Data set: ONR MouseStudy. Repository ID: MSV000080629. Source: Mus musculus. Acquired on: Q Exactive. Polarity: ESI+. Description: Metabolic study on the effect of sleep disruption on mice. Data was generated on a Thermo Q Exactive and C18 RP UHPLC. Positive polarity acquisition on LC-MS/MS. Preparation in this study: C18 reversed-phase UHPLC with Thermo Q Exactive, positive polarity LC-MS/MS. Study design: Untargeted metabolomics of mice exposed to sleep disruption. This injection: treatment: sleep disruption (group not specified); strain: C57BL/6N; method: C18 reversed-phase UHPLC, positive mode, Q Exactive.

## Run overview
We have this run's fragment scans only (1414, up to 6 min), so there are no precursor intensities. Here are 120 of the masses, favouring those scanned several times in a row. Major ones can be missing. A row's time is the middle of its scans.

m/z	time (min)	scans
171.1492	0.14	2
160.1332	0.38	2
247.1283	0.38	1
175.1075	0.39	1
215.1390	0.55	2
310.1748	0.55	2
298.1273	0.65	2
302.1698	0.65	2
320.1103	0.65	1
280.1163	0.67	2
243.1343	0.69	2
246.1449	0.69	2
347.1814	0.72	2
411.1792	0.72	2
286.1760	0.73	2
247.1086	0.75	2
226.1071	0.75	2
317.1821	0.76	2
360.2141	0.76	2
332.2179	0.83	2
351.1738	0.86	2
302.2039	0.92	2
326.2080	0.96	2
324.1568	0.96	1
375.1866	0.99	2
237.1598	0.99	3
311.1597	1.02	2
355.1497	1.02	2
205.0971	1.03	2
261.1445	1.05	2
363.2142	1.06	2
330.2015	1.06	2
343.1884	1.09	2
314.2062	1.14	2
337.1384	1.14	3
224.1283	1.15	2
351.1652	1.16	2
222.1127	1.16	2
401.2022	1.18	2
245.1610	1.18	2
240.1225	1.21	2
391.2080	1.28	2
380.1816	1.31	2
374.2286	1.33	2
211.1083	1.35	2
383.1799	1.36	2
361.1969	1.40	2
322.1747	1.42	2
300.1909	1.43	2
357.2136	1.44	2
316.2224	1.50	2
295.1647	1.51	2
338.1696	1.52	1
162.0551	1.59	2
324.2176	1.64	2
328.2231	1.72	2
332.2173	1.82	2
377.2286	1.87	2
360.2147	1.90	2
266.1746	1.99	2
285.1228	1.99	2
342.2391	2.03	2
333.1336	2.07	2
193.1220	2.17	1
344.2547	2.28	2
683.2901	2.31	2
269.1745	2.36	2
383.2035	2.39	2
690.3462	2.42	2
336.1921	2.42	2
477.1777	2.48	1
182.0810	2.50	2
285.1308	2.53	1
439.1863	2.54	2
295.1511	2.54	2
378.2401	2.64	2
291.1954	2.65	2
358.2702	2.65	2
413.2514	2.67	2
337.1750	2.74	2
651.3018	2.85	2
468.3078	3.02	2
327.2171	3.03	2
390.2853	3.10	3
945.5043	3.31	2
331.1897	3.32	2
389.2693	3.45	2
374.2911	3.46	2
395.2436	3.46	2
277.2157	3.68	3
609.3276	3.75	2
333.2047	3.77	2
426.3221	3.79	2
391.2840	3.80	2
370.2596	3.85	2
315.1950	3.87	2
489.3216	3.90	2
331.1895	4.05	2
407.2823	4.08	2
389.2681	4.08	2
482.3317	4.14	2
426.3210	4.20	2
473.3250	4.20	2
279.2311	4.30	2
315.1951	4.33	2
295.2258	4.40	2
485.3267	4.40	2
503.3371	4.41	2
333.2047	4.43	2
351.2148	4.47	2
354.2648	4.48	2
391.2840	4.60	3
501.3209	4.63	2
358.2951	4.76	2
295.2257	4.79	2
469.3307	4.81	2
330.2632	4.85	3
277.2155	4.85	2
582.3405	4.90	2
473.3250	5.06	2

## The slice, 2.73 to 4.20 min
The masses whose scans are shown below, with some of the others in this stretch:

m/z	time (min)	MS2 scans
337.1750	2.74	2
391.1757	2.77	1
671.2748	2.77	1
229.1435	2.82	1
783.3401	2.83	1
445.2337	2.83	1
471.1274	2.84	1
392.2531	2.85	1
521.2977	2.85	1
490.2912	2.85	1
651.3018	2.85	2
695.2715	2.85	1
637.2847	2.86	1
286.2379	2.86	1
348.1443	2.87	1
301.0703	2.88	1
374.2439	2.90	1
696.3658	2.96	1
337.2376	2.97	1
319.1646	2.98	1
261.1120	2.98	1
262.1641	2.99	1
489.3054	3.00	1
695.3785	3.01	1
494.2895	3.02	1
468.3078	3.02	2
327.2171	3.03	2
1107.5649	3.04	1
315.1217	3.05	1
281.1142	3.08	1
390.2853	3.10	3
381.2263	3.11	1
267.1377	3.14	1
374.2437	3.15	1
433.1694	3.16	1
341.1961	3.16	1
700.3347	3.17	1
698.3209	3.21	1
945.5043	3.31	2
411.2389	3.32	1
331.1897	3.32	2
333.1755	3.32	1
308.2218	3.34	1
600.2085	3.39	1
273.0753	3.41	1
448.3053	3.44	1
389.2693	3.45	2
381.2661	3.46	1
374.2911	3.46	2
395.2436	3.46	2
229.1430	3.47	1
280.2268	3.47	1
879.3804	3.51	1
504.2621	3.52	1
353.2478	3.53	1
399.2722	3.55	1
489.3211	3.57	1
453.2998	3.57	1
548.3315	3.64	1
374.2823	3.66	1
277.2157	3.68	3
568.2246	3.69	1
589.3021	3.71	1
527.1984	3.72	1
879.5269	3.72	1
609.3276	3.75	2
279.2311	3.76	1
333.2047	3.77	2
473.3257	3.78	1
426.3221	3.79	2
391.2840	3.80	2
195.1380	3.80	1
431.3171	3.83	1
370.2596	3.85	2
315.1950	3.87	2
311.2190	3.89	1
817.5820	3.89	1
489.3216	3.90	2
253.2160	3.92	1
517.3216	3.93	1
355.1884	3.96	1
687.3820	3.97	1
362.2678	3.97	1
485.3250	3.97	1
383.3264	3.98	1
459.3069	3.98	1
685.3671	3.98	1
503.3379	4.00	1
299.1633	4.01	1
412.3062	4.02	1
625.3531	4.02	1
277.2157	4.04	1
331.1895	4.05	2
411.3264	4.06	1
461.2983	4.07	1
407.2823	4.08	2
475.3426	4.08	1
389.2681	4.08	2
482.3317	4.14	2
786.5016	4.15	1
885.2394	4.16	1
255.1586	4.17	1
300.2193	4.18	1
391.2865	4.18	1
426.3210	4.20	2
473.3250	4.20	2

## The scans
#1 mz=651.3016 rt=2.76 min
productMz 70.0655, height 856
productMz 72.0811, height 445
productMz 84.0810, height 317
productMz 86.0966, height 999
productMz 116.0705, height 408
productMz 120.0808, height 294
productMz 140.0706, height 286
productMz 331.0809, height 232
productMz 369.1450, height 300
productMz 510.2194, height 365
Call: Tentative composition C34H43N4O9+. This ion alone may not settle the call. (p = 0.66).
Peaks:
70.0655 C4H8N+
72.0811 C4H10N+
84.0810 C5H10N+
86.0966 C5H12N+
116.0705 C5H10NO2+
120.0808 C8H10N+
140.0706 C7H10NO2+
369.1450 C20H21N2O5+

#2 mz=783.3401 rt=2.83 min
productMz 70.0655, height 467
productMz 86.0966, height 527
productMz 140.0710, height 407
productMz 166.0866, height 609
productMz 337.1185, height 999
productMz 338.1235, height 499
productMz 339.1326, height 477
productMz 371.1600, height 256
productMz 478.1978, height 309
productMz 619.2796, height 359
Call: By mass alone: 140.0710 C7H10NO2+, 86.0966 C5H12N+, 70.0655 C4H8N+. Often a marker: 86.0966 (leucine or isoleucine immonium), 70.0655 (proline immonium); isomers are possible. No formula scored well. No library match.

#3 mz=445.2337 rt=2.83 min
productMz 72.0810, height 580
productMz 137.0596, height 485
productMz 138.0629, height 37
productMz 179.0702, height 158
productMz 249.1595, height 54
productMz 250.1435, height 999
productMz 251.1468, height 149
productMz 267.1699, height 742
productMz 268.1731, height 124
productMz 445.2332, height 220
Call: [M+H]+ of C24H32N2O6; best candidate, uncertain: JBIR-94, COc1cc(CCC(=O)NCCCCNC(=O)CCc2ccc(O)c(OC)c2)ccc1O. (p = 0.70).
Ranked candidates for C24H32N2O6 [M+H]+:
JBIR-94, COc1cc(CCC(=O)NCCCCNC(=O)CCc2ccc(O)c(OC)c2)ccc1O (0.70)
other (0.30)
Peaks:
72.0810 C4H10N+
137.0596 C8H9O2+
179.0702 C10H11O3+
249.1595 C14H21N2O2+
250.1435 C14H20NO3+
267.1699 C14H23N2O3+
445.2332 C24H33N2O6+ (precursor)

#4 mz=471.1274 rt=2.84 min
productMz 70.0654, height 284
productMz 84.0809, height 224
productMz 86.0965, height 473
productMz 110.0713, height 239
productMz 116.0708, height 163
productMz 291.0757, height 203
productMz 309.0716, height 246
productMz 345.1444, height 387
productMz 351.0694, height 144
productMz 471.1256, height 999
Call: By mass alone: 116.0708 C5H10NO2+, 86.0965 C5H12N+, 84.0809 C5H10N+, 70.0654 C4H8N+. Often a marker: 86.0965 (leucine or isoleucine immonium), 84.0809 (lysine or pipecolate immonium), 70.0654 (proline immonium); isomers are possible. No formula scored well. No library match.

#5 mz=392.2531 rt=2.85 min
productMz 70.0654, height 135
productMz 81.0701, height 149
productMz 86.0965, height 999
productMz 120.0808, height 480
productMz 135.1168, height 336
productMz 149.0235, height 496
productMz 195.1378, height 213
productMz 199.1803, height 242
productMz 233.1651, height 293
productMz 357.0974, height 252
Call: Tentatively Leu-Ile-Phe, CCC(C)C(NC(=O)C(N)CC(C)C)C(=O)NC(Cc1ccccc1)C(=O)O or a related isomer (C21H33N3O4, [M+H]+). (p = 0.52).
Peaks:
70.0654 C4H8N+
81.0701 C6H9+
86.0965 C5H12N+
120.0808 C8H10N+
135.1168 C10H15+
149.0235 C8H5O3+
195.1378 C12H19O2+
199.1803 C11H23N2O+
233.1651 C14H21N2O+

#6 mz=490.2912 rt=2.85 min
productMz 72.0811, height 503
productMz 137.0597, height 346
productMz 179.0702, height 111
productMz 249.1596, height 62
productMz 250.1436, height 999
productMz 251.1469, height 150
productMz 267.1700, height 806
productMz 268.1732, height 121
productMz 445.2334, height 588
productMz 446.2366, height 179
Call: Tentative composition C26H40N3O6+. (p = 0.55).
Peaks:
72.0811 C4H10N+
137.0597 C8H9O2+
179.0702 C10H11O3+
249.1596 C14H21N2O2+
250.1436 C14H20NO3+
267.1700 C14H23N2O3+
445.2334 C24H33N2O6+ loss of C2H7N

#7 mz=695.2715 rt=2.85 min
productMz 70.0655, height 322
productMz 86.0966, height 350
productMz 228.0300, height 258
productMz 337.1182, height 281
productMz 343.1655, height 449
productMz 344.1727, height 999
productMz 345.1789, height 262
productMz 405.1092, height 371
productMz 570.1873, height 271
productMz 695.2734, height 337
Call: By mass alone: 86.0966 C5H12N+, 70.0655 C4H8N+. Often a marker: 86.0966 (leucine or isoleucine immonium), 70.0655 (proline immonium); isomers are possible. No formula scored well. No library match.

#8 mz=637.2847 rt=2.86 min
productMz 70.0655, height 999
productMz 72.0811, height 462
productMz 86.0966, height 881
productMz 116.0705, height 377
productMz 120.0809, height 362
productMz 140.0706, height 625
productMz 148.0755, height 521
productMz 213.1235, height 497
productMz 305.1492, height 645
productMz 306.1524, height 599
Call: Tentative composition C33H41N4O9+. This scan alone may not settle the call. (p = 0.56).
Peaks:
70.0655 C4H8N+
72.0811 C4H10N+
86.0966 C5H12N+
116.0705 C5H10NO2+
120.0809 C8H10N+
140.0706 C7H10NO2+
148.0755 C9H10NO+
213.1235 C10H17N2O3+
305.1492 C16H21N2O4+

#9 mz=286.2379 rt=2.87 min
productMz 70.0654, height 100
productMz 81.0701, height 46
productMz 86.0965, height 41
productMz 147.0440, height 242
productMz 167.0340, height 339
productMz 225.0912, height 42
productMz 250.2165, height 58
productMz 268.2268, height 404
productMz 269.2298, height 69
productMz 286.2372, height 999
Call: Tentative composition C16H32NO3+.

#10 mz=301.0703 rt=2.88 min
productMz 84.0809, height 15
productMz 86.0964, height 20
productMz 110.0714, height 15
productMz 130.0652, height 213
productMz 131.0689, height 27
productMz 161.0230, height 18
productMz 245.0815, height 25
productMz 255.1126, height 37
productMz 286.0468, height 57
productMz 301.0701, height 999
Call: Tentative composition C16H13O6+. This scan alone may not settle the call.

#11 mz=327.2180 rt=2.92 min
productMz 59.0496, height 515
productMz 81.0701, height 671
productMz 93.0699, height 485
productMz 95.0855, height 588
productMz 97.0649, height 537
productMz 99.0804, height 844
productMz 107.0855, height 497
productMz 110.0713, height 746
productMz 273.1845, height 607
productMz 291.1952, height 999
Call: By mass alone: 107.0855 C8H11+, 97.0649 C6H9O+, 95.0855 C7H11+, 93.0699 C7H9+, 81.0701 C6H9+, 59.0496 C3H7O+. No formula scored well. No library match.

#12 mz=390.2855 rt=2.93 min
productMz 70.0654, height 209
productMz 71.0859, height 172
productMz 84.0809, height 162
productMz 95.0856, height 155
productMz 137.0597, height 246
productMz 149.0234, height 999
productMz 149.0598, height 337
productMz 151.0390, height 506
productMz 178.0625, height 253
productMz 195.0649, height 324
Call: Tentative composition C20H40NO6+. This scan alone may not settle the call. (p = 0.76).
Peaks:
71.0859 C5H11+
95.0856 C7H11+
137.0597 C8H9O2+
149.0234 C8H5O3+
149.0598 C9H9O2+
151.0390 C8H7O3+
178.0625 C10H10O3+•
195.0649 C10H11O4+

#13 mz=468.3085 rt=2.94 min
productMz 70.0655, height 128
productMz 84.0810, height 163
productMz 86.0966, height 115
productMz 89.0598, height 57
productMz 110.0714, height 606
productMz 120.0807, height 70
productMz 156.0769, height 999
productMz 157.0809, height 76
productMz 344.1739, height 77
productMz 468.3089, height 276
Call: Tentative composition C24H42N3O6+. (p = 0.76).
Peaks:
70.0655 C4H8N+
84.0810 C5H10N+
86.0966 C5H12N+
110.0714 C5H8N3+
120.0807 C8H10N+
156.0769 C6H10N3O2+
468.3089 C24H42N3O6+ (precursor)

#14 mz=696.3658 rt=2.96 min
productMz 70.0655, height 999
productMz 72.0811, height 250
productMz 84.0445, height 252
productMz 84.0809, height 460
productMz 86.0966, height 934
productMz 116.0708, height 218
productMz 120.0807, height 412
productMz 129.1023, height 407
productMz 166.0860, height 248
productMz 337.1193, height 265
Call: By mass alone: 129.1023 C6H13N2O+, 120.0807 C8H10N+, 116.0708 C5H10NO2+, 86.0966 C5H12N+, 84.0809 C5H10N+, 84.0445 C4H6NO+, 72.0811 C4H10N+, 70.0655 C4H8N+. Often a marker: 120.0807 (phenylalanine immonium), 86.0966 (leucine or isoleucine immonium), 84.0809 (lysine or pipecolate immonium); isomers are possible. Tentative formulas, best first: C29H54N5O14+, score 0.09. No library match.

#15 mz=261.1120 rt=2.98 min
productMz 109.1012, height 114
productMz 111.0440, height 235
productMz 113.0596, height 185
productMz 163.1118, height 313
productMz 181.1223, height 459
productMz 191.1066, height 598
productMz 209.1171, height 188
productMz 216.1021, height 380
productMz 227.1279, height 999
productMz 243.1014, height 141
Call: C15H17O4+; most likely C15H16O4 as [M+H]+. No structure assigned.

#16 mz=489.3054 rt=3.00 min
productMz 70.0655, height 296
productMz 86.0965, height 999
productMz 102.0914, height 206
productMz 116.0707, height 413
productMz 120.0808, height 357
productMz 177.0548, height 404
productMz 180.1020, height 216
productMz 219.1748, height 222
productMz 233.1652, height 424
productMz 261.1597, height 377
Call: C26H41N4O5+; most likely C26H40N4O5 as [M+H]+. No structure assigned. This scan alone may not settle the call. (p = 0.89).
Peaks:
70.0655 C4H8N+
86.0965 C5H12N+
102.0914 C5H12NO+
116.0707 C5H10NO2+
120.0808 C8H10N+
177.0548 C10H9O3+
180.1020 C10H14NO2+
219.1748 C15H23O+
233.1652 C14H21N2O+
261.1597 C15H21N2O2+

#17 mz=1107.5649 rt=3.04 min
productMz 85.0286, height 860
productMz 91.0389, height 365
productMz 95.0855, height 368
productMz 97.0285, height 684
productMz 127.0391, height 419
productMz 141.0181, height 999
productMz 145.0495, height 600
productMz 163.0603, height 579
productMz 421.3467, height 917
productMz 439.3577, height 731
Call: By mass alone: 127.0391 C6H7O3+, 97.0285 C5H5O2+, 95.0855 C7H11+, 91.0389 C3H7O3+, 85.0286 C4H5O2+. No formula scored well. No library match.

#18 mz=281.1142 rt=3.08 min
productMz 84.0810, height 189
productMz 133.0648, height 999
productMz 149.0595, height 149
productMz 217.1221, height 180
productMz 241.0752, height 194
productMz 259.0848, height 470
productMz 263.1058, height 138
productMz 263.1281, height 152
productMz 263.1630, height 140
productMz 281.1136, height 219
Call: By mass alone: 84.0810 C5H10N+. Often a marker: 84.0810 (lysine or pipecolate immonium); isomers are possible. No formula scored well. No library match.

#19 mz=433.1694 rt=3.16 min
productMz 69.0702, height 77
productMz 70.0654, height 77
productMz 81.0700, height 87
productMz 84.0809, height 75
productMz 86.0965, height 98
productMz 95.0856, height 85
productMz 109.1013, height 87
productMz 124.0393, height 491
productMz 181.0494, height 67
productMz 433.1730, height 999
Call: Tentative composition C22H26NO8+. The selected precursor is its M+1 isotope peak. (p = 0.53)

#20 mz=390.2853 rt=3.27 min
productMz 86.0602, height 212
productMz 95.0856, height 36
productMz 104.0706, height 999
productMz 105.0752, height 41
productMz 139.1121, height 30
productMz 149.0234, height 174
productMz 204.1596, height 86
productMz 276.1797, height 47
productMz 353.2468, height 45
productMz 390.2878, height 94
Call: Tentative formulas, best first: C20H40NO6+, score 0.68. If C20H40NO6+: assigned product ions: 276.1797 C13H26NO5+, 204.1596 C10H22NO3+, 149.0234 C8H5O3+. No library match.

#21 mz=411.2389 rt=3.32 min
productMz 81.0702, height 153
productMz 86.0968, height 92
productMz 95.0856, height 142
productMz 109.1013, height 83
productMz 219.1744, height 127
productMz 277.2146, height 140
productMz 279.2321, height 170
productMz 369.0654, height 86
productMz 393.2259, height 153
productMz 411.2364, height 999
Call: By mass alone: 109.1013 C8H13+, 95.0856 C7H11+, 86.0968 C5H12N+, 81.0702 C6H9+. Often a marker: 86.0968 (leucine or isoleucine immonium); isomers are possible. No formula scored well. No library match.

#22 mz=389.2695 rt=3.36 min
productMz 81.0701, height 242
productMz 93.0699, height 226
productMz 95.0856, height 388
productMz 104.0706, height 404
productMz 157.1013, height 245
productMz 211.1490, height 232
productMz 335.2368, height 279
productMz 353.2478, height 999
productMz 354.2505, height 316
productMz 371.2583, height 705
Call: Tentative composition C24H37O4+. (p = 0.76).
Peaks:
81.0701 C6H9+
93.0699 C7H9+
95.0856 C7H11+
157.1013 C12H13+
211.1490 C16H19+
335.2368 C24H31O+ loss of 3 H2O
353.2478 C24H33O2+ loss of 2 H2O
371.2583 C24H35O3+ loss of H2O

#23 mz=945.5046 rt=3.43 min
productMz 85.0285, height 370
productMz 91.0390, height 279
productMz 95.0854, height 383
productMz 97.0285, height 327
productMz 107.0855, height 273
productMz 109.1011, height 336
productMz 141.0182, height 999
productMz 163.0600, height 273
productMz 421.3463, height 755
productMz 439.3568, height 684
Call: By mass alone: 109.1011 C8H13+, 107.0855 C8H11+, 97.0285 C5H5O2+, 95.0854 C7H11+, 91.0390 C3H7O3+, 85.0285 C4H5O2+. No formula scored well. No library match.

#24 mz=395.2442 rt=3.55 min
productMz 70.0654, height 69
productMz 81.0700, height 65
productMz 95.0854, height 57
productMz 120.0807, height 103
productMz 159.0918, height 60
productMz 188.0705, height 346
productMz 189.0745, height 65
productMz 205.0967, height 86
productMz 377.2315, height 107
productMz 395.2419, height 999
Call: Level 4: C23H30N4O2 | [M+H]+.
Peaks:
70.0654 C4H8N+
81.0700 C6H9+
95.0854 C7H11+
120.0807 C8H10N+
159.0918 C10H11N2+
188.0705 C11H10NO2+
205.0967 C11H13N2O2+
377.2315 C23H29N4O+ loss of H2O
395.2419 C23H31N4O2+ (precursor)

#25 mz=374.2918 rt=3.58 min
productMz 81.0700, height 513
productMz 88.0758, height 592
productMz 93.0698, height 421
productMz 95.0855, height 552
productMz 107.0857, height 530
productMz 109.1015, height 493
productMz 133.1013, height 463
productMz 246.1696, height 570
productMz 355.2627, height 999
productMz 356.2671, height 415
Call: Tentative composition C20H40NO5+. (p = 0.71).
Peaks:
81.0700 C6H9+
88.0758 C4H10NO+
93.0698 C7H9+
95.0855 C7H11+
107.0857 C8H11+
109.1015 C8H13+
133.1013 C10H13+
246.1696 C12H24NO4+

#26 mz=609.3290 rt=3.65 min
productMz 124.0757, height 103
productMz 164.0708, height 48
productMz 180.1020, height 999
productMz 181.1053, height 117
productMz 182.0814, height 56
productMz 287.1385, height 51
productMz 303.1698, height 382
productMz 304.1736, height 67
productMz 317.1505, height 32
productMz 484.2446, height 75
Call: C33H45N4O7+; most likely C33H44N4O7 as [M+H]+. No structure assigned. (p = 0.87).
Peaks:
124.0757 C7H10NO+
164.0708 C9H10NO2+
180.1020 C10H14NO2+
182.0814 C9H12NO3+
287.1385 C16H19N2O3+
303.1698 C17H23N2O3+
484.2446 C26H34N3O6+

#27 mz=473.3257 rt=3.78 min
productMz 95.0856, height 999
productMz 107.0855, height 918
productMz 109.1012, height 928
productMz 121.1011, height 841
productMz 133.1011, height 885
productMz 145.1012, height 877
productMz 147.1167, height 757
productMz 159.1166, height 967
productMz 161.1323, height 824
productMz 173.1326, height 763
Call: By mass alone: 173.1326 C13H17+, 161.1323 C12H17+, 159.1166 C12H15+, 147.1167 C11H15+, 145.1012 C11H13+, 133.1011 C10H13+, 121.1011 C9H13+, 109.1012 C8H13+, 107.0855 C8H11+, 95.0856 C7H11+. No formula scored well. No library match.

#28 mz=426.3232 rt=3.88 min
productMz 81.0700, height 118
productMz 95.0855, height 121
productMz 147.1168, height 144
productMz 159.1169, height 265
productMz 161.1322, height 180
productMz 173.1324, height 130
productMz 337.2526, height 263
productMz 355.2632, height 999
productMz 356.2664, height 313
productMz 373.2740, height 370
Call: [M+NH4]+ of C24H40O5, probably Muricholic acid, CC(CCC(=O)O)C1CCC2C3C(O)C(O)C4CC(O)CCC4(C)C3CCC12C. (p = 0.73).
Ranked candidates for C24H40O5 [M+NH4]+:
Muricholic acid, CC(CCC(=O)O)C1CCC2C3C(O)C(O)C4CC(O)CCC4(C)C3CCC12C (0.73)
CC(CCC(=O)O)C1CCC2C3C(O)CC4CC(O)CCC4(C)C3C(O)CC12C (0.05)
other (0.22)
Peaks:
81.0700 C6H9+
95.0855 C7H11+
147.1168 C11H15+
159.1169 C12H15+
161.1322 C12H17+
173.1324 C13H17+
337.2526 C24H33O+
355.2632 C24H35O2+
373.2740 C24H37O3+ loss of 2 H2O + NH3

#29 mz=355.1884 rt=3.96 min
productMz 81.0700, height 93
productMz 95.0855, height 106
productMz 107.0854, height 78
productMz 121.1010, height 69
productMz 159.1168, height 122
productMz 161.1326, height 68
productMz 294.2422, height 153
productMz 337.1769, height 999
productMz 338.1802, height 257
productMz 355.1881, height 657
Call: C20H28NaO4+; most likely C20H28O4 as [M+Na]+. No structure assigned. (p = 0.94).
Peaks:
81.0700 C6H9+
95.0855 C7H11+
107.0854 C8H11+
121.1010 C9H13+
159.1168 C12H15+
161.1326 C12H17+
337.1769 C20H26NaO3+ loss of H2O
355.1881 C20H28NaO4+ (precursor)

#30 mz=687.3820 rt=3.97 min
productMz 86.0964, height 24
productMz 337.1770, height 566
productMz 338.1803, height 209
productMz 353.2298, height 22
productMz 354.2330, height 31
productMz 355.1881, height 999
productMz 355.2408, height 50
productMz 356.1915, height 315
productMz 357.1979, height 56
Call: Ion formula C40H56NaO8+; adduct and structure open. (p = 0.96).
Peaks:
337.1770 C20H26NaO3+
355.1881 C20H28NaO4+

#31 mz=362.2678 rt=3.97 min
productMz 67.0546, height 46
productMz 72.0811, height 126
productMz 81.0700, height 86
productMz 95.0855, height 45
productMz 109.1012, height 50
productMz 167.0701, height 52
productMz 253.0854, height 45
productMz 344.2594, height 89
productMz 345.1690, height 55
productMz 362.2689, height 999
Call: Ion formula C22H36NO3+; adduct and structure open. (p = 1.00).
Peaks:
67.0546 C5H7+
72.0811 C4H10N+
81.0700 C6H9+
95.0855 C7H11+
109.1012 C8H13+
167.0701 C9H11O3+
344.2594 C22H34NO2+ loss of H2O
362.2689 C22H36NO3+ (precursor)

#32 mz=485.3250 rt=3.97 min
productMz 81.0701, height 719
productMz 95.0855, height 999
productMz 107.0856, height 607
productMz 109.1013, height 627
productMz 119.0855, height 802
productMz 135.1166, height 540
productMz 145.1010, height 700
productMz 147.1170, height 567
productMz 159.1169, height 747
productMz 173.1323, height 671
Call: Precursor ion composition C30H45O5+; no structure assigned.
Peaks:
81.0701 C6H9+
95.0855 C7H11+
107.0856 C8H11+
109.1013 C8H13+
119.0855 C9H11+
135.1166 C10H15+
145.1010 C11H13+
147.1170 C11H15+
159.1169 C12H15+
173.1323 C13H17+

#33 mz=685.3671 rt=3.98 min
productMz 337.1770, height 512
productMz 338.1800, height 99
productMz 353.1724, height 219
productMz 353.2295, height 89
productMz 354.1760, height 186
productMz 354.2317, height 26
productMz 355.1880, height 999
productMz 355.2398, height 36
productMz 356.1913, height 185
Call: Tentative composition C28H63O14P2+. This ion alone may not settle the call. (p = 0.54).
Peaks:
337.1770 C15H30O6P+
353.1724 C15H30O7P+
355.1880 C15H32O7P+

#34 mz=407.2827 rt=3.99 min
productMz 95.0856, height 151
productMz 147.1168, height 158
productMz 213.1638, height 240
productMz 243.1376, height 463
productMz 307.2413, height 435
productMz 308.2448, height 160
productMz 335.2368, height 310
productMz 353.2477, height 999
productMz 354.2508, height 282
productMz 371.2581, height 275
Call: By mass alone: 147.1168 C11H15+, 95.0856 C7H11+. No formula scored well. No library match.

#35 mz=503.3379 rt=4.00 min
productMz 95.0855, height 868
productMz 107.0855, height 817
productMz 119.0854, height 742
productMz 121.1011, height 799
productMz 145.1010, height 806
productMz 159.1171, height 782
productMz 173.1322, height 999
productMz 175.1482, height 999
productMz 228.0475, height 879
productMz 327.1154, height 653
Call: Tentatively ilexgeninA, CC1CCC2(C(=O)O)CCC3(C)C(=CCC4C5(C)CCC(O)C(C)(C(=O)O)C5CCC43C)C2C1(C)O or a related isomer (C30H46O6, [M+H]+). (p = 0.55).
Peaks:
95.0855 C7H11+
107.0855 C8H11+
119.0854 C9H11+
121.1011 C9H13+
145.1010 C11H13+
159.1171 C12H15+
173.1322 C13H17+
175.1482 C13H19+

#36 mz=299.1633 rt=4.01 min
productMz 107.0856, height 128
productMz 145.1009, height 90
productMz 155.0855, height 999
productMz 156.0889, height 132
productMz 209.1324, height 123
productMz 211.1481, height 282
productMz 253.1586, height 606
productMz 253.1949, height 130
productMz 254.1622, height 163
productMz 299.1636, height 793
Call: Ion formula C19H23O3+; adduct and structure open. (p = 1.00).
Ranked candidates for C19H22O3 [M+H]+:
CC(=O)c1ccc2c(c1)C1C(=O)OCC3(C)CCCC2(C)C13 (0.07)
CC(C)c1ccc2c(c1)C(=O)CC1C3(C)CCCC21OC3=O (0.04)
other (0.89)
Peaks:
107.0856 C8H11+
145.1009 C11H13+
155.0855 C12H11+
209.1324 C16H17+ loss of C3H6O3
211.1481 C16H19+ loss of C3H4O3
253.1586 C18H21O+ loss of CH2O2
299.1636 C19H23O3+ (precursor)

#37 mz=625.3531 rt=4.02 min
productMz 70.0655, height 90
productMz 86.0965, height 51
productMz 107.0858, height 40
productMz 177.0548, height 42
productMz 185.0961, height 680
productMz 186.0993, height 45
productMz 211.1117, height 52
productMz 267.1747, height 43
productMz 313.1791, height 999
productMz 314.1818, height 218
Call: Ion formula C40H49O6+; adduct and structure open. (p = 0.97).
Peaks:
177.0548 C10H9O3+
185.0961 C13H13O+
211.1117 C15H15O+
267.1747 C19H23O+
313.1791 C20H25O3+

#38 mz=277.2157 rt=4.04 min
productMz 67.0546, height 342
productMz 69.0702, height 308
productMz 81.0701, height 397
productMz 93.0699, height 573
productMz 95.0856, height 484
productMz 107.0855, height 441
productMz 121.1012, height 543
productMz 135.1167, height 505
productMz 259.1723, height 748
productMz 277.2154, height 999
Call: Ion formula C18H29O2+; adduct and structure open. (p = 1.00).
Peaks:
67.0546 C5H7+
69.0702 C5H9+
81.0701 C6H9+
93.0699 C7H9+
95.0856 C7H11+
107.0855 C8H11+
121.1012 C9H13+
135.1167 C10H15+
277.2154 C18H29O2+ (precursor)

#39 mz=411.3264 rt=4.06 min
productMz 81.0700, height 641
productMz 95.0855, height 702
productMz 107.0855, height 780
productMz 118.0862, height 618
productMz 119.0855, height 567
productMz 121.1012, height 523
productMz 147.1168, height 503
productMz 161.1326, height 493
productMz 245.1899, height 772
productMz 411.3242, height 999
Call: Ion formula C28H43O2+; adduct and structure open. (p = 0.99).
Peaks:
81.0700 C6H9+
95.0855 C7H11+
107.0855 C8H11+
119.0855 C9H11+
121.1012 C9H13+
147.1168 C11H15+
161.1326 C12H17+
245.1899 C17H25O+
411.3242 C28H43O2+ (precursor)

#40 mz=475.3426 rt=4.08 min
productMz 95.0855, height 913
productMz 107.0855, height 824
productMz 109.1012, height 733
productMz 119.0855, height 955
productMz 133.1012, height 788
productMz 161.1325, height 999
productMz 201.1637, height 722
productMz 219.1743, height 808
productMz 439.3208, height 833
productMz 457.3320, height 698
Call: Ion formula C29H47O5+; adduct and structure open. (p = 0.99).
Peaks:
95.0855 C7H11+
107.0855 C8H11+
109.1012 C8H13+
119.0855 C9H11+
133.1012 C10H13+
161.1325 C12H17+
201.1637 C15H21+
219.1743 C15H23O+
439.3208 C29H43O3+ loss of 2 H2O
457.3320 C29H45O4+ loss of H2O

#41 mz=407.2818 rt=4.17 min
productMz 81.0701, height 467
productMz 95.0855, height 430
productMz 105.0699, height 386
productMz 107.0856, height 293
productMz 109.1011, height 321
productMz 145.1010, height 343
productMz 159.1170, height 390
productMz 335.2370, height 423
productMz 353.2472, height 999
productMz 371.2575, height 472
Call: C24H39O5+; most likely C24H38O5 as [M+H]+. No structure assigned. (p = 0.92). Likely class: Steroids and steroid derivatives.
Ranked candidates for C24H38O5 [M+H]+:
CC(CCC(=O)O)C1CCC2C3C(=O)C(O)C4CC(O)CCC4(C)C3CCC12C (0.14)
3alpha,12beta-Dihydroxy-11-oxo-5beta-cholan-24-oic Acid, CC(CCC(=O)O)C1CCC2C3CCC4CC(O)CCC4(C)C3C(=O)C(O)C12C (0.06)
7-Ketodeoxycholic acid, CC(CCC(=O)O)C1CCC2C3C(=O)CC4CC(O)CCC4(C)C3CC(O)C12C (0.04)
CC(CCC(=O)O)C1CCC2C3CCC4CC(O)CCC4(C)C3CC(=O)OC12C (0.04)
other (0.72)
Peaks:
81.0701 C6H9+
95.0855 C7H11+
105.0699 C8H9+
107.0856 C8H11+
109.1011 C8H13+
145.1010 C11H13+
159.1170 C12H15+
335.2370 C24H31O+
353.2472 C24H33O2+ loss of 3 H2O
371.2575 C24H35O3+ loss of 2 H2O

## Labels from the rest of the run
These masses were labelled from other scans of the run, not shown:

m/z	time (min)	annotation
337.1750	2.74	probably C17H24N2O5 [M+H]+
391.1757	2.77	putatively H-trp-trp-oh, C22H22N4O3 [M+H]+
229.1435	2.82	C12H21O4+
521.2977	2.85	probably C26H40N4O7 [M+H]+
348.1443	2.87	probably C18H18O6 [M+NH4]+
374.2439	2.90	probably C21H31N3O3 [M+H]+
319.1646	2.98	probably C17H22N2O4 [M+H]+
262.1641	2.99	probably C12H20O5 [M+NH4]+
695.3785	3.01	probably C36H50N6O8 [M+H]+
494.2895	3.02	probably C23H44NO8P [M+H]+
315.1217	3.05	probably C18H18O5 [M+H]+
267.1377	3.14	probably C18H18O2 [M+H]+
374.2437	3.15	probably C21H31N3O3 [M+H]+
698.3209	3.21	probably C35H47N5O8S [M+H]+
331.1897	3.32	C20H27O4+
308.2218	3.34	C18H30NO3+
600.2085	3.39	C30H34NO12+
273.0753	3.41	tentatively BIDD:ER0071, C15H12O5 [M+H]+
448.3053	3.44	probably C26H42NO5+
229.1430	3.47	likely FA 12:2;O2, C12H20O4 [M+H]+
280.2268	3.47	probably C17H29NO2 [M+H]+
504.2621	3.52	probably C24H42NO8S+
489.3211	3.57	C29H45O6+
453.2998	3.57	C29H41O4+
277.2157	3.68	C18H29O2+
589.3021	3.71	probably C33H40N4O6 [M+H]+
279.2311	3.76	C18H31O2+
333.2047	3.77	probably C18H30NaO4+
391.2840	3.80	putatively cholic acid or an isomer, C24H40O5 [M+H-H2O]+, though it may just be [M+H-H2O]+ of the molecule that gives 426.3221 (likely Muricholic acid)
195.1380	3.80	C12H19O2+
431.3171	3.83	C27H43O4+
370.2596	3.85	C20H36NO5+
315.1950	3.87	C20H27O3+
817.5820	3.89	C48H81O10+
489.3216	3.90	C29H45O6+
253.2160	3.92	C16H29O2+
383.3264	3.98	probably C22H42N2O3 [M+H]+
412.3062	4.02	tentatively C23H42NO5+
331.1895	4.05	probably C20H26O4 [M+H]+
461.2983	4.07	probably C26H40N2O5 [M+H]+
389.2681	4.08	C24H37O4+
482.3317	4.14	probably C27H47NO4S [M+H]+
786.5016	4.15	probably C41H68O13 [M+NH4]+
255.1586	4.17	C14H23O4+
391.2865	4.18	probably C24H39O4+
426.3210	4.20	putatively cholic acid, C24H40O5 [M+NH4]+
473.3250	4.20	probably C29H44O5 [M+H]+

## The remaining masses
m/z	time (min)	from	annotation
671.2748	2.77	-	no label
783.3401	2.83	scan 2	no label
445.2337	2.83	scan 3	tentatively JBIR-94, C24H32N2O6 [M+H]+
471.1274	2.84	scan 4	no label
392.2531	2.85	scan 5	tentatively Leu-Ile-Phe or an isomer, C21H33N3O4 [M+H]+
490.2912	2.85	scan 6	tentatively C26H40N3O6+
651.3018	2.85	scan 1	tentatively C34H43N4O9+
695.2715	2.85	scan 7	no label
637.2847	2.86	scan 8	tentatively C33H41N4O9+
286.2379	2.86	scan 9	tentatively C16H32NO3+
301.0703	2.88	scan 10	tentatively C16H13O6+
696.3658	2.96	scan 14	no label
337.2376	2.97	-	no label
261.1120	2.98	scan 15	probably C15H16O4 [M+H]+
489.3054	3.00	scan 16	probably C26H40N4O5 [M+H]+
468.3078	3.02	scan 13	tentatively C24H42N3O6+
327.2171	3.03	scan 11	no label
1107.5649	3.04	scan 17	no label
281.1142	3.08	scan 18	no label
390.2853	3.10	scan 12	tentatively C20H40NO6+
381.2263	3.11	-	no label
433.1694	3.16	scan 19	perhaps an isotope peak of C22H26NO8+
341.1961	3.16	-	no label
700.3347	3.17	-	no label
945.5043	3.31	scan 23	no label
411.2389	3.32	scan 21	no label
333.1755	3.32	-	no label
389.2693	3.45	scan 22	tentatively C24H37O4+
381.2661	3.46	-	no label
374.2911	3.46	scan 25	tentatively C20H40NO5+
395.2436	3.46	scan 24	probably C23H30N4O2 [M+H]+
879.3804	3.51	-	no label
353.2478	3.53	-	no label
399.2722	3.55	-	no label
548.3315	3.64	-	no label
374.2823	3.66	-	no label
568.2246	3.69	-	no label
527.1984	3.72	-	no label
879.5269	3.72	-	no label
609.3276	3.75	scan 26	probably C33H44N4O7 [M+H]+
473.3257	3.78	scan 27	no label
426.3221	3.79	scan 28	likely Muricholic acid, C24H40O5 [M+NH4]+
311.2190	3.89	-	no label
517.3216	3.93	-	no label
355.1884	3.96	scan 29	probably C20H28O4 [M+Na]+
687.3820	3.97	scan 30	C40H56NaO8+
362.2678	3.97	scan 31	C22H36NO3+
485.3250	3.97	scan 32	C30H45O5+
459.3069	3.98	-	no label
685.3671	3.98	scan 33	tentatively C28H63O14P2+
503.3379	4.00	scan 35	tentatively ilexgeninA or an isomer, C30H46O6 [M+H]+
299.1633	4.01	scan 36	C19H23O3+
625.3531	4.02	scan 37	C40H49O6+
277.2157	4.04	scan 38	C18H29O2+
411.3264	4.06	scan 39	C28H43O2+
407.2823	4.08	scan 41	probably C24H38O5 [M+H]+
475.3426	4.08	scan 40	C29H47O5+
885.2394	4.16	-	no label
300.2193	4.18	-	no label